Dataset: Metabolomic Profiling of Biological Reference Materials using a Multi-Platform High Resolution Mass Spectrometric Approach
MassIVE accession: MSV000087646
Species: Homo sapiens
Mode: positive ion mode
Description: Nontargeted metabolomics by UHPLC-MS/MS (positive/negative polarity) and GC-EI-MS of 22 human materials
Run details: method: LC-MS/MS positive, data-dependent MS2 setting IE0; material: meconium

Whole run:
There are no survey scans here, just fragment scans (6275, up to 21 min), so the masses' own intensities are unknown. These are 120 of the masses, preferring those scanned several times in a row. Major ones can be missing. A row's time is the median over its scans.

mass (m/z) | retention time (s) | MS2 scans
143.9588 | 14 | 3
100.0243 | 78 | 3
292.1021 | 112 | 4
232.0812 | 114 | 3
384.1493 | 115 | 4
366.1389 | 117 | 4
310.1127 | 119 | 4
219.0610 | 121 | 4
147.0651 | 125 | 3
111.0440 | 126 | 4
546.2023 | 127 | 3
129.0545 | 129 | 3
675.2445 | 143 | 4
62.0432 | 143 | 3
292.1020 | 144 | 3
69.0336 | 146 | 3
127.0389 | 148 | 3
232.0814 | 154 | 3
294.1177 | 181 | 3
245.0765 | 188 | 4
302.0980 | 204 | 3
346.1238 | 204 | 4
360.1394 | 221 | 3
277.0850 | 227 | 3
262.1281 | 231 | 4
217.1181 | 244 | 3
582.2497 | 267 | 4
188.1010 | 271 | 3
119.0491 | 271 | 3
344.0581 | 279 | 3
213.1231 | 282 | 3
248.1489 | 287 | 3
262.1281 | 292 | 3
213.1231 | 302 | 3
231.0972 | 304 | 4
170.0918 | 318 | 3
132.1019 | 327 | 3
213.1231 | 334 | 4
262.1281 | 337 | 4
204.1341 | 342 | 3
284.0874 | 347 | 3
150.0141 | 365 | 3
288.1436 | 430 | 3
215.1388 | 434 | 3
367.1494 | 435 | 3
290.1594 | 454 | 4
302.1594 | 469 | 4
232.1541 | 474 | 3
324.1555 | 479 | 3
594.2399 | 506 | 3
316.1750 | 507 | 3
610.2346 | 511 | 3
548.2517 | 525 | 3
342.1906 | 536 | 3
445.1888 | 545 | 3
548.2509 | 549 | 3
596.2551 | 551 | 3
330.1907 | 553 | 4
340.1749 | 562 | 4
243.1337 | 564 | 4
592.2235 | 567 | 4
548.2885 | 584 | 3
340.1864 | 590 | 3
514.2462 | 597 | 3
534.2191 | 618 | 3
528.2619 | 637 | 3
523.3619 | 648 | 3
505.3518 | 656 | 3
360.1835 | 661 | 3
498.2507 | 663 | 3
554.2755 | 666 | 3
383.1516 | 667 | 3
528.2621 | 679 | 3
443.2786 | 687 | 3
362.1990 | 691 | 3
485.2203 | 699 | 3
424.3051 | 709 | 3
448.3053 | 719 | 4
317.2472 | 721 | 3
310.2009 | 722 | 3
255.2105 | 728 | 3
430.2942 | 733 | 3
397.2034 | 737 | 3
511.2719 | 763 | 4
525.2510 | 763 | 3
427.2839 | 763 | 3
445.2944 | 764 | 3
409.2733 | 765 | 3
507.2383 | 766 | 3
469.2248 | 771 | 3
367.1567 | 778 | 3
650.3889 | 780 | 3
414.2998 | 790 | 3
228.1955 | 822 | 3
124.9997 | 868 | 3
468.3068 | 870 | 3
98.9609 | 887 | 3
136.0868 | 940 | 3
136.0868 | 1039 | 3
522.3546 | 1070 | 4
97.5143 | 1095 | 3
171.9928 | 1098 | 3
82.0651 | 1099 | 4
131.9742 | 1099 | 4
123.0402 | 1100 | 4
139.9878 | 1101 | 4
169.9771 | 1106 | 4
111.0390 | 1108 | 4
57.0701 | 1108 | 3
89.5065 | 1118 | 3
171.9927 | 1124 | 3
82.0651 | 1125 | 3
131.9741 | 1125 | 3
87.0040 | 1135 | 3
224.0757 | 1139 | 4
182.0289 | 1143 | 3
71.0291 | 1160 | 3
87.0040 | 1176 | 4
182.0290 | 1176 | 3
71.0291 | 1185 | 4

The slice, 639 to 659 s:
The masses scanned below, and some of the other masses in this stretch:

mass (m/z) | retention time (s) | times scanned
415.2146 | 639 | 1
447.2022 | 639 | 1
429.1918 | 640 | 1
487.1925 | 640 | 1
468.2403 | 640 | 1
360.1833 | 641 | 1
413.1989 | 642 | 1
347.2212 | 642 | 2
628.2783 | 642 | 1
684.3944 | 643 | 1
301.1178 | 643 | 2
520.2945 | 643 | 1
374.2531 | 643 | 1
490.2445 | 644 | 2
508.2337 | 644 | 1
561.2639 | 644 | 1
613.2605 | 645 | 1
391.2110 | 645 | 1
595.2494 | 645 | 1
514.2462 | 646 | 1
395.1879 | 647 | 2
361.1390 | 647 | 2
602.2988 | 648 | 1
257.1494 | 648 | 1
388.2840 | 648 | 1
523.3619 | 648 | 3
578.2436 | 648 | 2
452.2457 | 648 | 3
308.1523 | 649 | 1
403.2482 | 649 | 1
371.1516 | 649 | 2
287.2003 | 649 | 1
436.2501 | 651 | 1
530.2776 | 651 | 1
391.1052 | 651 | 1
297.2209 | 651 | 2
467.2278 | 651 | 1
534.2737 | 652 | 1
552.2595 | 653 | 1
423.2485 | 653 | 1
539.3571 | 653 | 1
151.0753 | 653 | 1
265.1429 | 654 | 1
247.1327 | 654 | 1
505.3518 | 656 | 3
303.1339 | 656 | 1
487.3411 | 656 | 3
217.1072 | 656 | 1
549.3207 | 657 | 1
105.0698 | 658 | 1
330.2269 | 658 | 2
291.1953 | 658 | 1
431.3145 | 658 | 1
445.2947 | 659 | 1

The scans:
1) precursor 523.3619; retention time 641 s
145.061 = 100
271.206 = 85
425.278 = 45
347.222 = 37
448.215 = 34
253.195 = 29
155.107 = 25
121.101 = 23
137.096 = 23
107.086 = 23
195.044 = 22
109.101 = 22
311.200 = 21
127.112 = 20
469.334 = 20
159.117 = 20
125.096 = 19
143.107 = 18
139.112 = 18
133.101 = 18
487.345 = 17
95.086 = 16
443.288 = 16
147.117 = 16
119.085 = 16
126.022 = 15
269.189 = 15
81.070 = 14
Ion formula probably C30H51O7+. (p = 0.50)

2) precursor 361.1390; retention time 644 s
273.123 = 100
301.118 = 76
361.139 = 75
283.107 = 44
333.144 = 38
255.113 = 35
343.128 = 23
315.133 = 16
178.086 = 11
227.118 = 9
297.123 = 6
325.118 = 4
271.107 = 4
Ion C18H21N2O6+, likely [M+H]+ of C18H20N2O6; structure open. (p = 0.97).
Chance of each structure for C18H20N2O6 [M+H]+:
CC1=C(CCC(=O)O)C(=Cc2[nH]c(C=O)c(C)c2CCC(=O)O)NC1=O (in silico) 0.09
Cc1c(-c2[nH]c(C=O)c(CCC(=O)O)c2C)[nH]c(C=O)c1CCC(=O)O (in silico) 0.03
Cc1c(C=O)[nH]c(-c2[nH]c(C=O)c(C)c2CCC(=O)O)c1CCC(=O)O (in silico) 0.03
none of these 0.85

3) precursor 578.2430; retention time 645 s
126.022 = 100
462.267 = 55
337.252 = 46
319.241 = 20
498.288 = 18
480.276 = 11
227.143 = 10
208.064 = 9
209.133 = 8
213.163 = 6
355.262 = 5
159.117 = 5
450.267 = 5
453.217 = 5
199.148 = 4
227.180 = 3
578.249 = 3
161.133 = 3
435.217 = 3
Ion formula C26H44NO9S2+; adduct and structure open. (p = 1.00)

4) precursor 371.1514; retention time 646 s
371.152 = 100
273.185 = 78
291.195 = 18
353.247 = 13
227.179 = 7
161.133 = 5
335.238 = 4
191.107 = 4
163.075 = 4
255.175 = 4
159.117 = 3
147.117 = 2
Ion C18H27O6S+, likely [M+H]+ of C18H26O6S; structure open. (p = 0.93) Class: Steroids and steroid derivatives.

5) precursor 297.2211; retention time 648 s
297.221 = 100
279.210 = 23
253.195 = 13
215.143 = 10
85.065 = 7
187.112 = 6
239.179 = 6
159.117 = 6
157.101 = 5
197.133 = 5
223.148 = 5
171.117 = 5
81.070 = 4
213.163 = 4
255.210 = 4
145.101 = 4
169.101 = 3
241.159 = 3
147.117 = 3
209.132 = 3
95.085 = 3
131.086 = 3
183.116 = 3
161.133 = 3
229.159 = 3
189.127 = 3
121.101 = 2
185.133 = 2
Ion formula C21H29O+; adduct and structure open. (p = 1.00) Class: Steroids and steroid derivatives.

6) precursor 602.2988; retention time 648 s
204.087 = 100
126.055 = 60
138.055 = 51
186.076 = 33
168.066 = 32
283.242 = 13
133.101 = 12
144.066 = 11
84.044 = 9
Ion formula probably C29H48NO10S+. (p = 0.61)

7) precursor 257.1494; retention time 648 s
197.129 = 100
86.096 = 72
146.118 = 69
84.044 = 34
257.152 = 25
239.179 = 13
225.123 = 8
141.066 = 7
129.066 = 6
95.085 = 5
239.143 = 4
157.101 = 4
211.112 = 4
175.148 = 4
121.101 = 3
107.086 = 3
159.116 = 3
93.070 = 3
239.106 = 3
Ion formula C12H21N2O4+; adduct and structure open. (p = 0.99). Class: Carboxylic acids and derivatives.
Chance of each structure for C12H20N2O4 [M+H]+:
Pyroglutamylleucine methyl ester, COC(=O)C(CC(C)C)NC(=O)C1CCC(=O)N1 0.18
none of these 0.82

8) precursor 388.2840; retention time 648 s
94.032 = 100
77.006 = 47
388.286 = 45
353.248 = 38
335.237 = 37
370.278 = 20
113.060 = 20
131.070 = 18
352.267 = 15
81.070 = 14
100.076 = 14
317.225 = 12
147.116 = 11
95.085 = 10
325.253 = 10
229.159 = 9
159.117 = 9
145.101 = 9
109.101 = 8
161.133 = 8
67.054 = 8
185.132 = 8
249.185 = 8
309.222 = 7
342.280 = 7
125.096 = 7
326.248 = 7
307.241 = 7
Losses from the precursor: H2O + NH3 to 353.248. Ion formula probably C24H38NO3+. (p = 0.79)

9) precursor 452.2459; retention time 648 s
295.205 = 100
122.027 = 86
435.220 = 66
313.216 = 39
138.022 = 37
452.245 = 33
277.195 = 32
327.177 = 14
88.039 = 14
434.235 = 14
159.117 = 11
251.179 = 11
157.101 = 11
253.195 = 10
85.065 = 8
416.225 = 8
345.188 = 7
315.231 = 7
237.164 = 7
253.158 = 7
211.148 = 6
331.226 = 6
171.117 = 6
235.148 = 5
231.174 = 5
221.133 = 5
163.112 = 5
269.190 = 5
Ion formula probably C24H38NO5S+. (p = 0.82) Class: Steroids and steroid derivatives.

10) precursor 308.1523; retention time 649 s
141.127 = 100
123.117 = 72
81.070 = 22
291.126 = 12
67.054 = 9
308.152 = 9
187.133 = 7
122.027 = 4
Ion formula C13H26NO5S+; adduct and structure open. (p = 0.95)

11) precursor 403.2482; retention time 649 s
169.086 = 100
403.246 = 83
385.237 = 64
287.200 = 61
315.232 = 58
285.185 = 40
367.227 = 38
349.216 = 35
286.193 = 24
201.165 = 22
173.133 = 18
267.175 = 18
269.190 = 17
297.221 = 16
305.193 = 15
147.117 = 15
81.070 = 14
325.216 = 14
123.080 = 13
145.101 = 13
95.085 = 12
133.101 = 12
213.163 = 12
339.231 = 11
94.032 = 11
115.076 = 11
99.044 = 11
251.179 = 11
Precursor ion composition C24H35O5+; no structure assigned.

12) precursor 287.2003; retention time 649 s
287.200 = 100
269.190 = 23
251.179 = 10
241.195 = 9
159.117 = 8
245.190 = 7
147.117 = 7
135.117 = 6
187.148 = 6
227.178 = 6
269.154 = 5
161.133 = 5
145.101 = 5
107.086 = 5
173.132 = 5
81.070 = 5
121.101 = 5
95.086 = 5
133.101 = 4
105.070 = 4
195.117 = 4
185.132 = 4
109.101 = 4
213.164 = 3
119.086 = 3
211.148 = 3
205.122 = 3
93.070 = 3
Ion formula C19H27O2+; adduct and structure open. (p = 1.00)

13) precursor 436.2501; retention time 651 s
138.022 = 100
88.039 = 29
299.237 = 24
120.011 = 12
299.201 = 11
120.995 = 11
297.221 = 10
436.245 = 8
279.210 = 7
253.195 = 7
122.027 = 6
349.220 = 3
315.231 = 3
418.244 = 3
Small ions: 88.039 C3H6NO2+. Ranked ion formulas (unconfirmed): C24H38NO4S+, score 0.72.

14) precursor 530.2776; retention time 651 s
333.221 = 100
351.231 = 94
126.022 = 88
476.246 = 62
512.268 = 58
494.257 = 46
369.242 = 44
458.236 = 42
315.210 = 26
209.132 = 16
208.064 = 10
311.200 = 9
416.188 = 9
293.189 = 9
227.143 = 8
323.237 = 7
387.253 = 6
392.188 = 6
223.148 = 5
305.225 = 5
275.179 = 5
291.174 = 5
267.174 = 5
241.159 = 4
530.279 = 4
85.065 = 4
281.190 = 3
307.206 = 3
Ion C26H44NO8S+, likely [M+H]+ of C26H43NO8S; structure open. (p = 0.94).
Chance of each structure for C26H43NO8S [M+H]+:
CC(C=CC(=O)NCCS(=O)(=O)O)C1CCC2C3C(O)C(O)C4CC(O)CCC4(C)C3CC(O)C12C 0.27
CC(C=CC(=O)NCCS(=O)(=O)O)C1CCC2C3C(O)C(O)C4CC(O)C(O)CC4(C)C3CCC12C (in silico) 0.03
none of these 0.70

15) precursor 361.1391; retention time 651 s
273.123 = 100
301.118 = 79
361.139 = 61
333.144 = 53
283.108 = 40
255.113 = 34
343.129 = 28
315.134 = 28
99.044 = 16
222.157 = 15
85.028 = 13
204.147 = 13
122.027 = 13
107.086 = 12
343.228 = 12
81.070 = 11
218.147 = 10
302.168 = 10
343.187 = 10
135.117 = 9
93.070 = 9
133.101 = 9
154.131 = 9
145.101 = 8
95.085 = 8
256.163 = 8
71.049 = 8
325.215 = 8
Ion C18H21N2O6+, likely [M+H]+ of C18H20N2O6; structure open. (p = 0.77)

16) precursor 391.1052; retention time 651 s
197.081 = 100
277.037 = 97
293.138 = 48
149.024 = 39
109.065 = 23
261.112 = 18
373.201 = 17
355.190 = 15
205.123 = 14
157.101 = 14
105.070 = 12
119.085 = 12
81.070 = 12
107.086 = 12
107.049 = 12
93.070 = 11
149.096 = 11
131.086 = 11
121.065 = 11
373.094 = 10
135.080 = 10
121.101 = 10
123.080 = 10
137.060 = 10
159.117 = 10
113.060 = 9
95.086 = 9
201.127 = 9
Small ions: 157.101 C12H13+, 119.085 C9H11+, 109.065 C7H9O+, 105.070 C8H9+, 81.070 C6H9+. Ranked ion formulas (unconfirmed): C16H23O9S+, score 0.84. If right, neutral C16H22O9S, [M+H]+.

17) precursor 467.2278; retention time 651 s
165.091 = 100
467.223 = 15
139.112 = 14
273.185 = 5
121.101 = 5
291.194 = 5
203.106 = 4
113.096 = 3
Small ions: 139.112 C9H15O+. Ranked ion formulas (unconfirmed): C24H35O9+, score 0.66; C25H31N4O5+, score 0.33.

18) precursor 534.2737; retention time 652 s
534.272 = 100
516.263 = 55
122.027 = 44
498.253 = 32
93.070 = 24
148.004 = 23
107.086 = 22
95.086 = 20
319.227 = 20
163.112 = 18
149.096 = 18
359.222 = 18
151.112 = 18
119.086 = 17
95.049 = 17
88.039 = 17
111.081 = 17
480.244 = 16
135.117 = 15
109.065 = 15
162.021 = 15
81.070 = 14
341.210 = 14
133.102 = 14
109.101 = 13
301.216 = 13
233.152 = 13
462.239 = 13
Ion formula C25H44NO9S+; adduct and structure open. (p = 0.92)

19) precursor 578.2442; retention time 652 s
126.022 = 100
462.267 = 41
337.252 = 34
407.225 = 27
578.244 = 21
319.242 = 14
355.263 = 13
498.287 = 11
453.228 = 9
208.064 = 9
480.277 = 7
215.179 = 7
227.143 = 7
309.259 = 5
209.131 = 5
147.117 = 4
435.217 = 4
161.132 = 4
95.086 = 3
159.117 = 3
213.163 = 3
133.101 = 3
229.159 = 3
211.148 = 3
Ion formula C26H44NO9S2+; adduct and structure open. (p = 1.00) Class: Steroids and steroid derivatives.

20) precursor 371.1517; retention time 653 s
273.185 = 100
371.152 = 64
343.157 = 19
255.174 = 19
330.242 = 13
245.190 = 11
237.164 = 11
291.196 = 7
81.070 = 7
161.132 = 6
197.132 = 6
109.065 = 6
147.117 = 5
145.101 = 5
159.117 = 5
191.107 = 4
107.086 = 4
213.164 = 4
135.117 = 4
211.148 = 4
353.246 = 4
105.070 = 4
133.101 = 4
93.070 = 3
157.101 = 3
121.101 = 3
Ion C18H27O6S+, likely [M+H]+ of C18H26O6S; structure open. (p = 0.92)

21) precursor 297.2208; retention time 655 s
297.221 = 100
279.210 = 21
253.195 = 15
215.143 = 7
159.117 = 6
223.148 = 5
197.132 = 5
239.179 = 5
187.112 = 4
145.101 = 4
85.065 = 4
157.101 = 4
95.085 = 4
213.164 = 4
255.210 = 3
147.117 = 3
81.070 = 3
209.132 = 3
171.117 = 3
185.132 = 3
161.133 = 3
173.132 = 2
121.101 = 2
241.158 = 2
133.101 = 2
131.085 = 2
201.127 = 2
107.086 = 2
Ion formula C21H29O+; adduct and structure open. (p = 1.00) Class: Steroids and steroid derivatives.

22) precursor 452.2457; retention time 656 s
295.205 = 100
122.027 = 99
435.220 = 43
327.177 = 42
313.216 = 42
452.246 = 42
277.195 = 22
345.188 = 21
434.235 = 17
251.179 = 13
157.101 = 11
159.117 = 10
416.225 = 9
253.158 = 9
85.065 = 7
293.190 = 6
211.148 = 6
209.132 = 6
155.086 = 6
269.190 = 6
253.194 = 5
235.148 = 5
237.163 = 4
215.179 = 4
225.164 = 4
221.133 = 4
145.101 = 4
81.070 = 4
Ion formula probably C24H38NO5S+. (p = 0.82) Class: Steroids and steroid derivatives.

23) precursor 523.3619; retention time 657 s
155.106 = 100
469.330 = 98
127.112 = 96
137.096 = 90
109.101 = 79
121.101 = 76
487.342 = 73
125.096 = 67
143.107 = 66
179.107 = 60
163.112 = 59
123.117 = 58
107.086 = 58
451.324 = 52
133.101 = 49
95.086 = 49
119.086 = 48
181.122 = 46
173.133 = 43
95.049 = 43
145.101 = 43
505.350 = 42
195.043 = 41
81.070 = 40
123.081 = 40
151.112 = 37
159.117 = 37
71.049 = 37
Ion formula C30H51O7+; adduct and structure open. (p = 0.99) Class: Prenol lipids.

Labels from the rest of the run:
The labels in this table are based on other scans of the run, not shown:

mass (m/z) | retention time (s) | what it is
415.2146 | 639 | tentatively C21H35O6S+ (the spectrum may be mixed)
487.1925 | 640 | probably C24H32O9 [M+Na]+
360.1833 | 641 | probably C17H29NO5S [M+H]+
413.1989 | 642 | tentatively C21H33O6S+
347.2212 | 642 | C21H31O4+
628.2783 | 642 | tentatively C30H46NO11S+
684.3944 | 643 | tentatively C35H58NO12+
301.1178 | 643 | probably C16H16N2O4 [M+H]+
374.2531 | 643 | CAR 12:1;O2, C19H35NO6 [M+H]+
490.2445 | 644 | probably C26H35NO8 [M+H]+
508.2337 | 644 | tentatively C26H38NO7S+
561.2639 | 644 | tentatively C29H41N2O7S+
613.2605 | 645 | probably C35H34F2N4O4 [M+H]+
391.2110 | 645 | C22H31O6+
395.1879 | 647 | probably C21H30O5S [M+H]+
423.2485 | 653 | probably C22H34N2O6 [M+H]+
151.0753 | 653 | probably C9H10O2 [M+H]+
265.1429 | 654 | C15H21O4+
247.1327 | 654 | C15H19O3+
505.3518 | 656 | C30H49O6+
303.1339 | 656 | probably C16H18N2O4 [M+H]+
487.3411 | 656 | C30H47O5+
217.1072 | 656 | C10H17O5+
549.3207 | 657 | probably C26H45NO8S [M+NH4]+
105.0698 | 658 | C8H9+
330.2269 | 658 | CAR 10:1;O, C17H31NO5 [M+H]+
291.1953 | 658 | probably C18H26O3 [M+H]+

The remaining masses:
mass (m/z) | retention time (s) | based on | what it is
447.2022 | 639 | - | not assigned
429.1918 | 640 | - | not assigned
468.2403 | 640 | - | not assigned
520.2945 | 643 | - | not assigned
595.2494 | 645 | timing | probably [M+H-H2O]+ of the molecule that gives 613.2605 (C35H34F2N4O4)
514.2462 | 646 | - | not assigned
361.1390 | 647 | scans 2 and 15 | probably C18H20N2O6 [M+H]+
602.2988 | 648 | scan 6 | tentatively C29H48NO10S+
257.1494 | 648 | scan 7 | C12H21N2O4+
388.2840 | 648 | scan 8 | tentatively C24H38NO3+
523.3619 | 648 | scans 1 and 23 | tentatively C30H51O7+
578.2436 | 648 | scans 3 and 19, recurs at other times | C26H44NO9S2+ (perhaps background, or a peak's tail)
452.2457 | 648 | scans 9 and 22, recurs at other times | tentatively C24H38NO5S+ (perhaps background, or a peak's tail)
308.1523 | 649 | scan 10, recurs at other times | C13H26NO5S+ (perhaps background, or a peak's tail)
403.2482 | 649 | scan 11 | C24H35O5+
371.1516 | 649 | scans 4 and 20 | probably C18H26O6S [M+H]+
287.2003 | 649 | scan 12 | C19H27O2+
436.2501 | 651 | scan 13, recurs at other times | not assigned (perhaps background, or a peak's tail)
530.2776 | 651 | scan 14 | probably C26H43NO8S [M+H]+
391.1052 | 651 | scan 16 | not assigned
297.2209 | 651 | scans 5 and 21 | C21H29O+
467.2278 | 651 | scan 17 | not assigned
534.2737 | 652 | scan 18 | C25H44NO9S+
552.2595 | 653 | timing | probably [M+Na]+ of the molecule that gives 530.2776 (C26H43NO8S)
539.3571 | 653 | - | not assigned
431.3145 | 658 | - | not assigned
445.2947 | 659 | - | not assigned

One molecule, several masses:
- At 645 s, 2 masses probably come from one molecule, C35H34F2N4O4: 613.2605 [M+H]+ and 595.2494 [M+H-H2O]+.
- At 651 s, 2 masses probably come from one molecule, C26H43NO8S: 530.2776 [M+H]+ and 552.2595 [M+Na]+.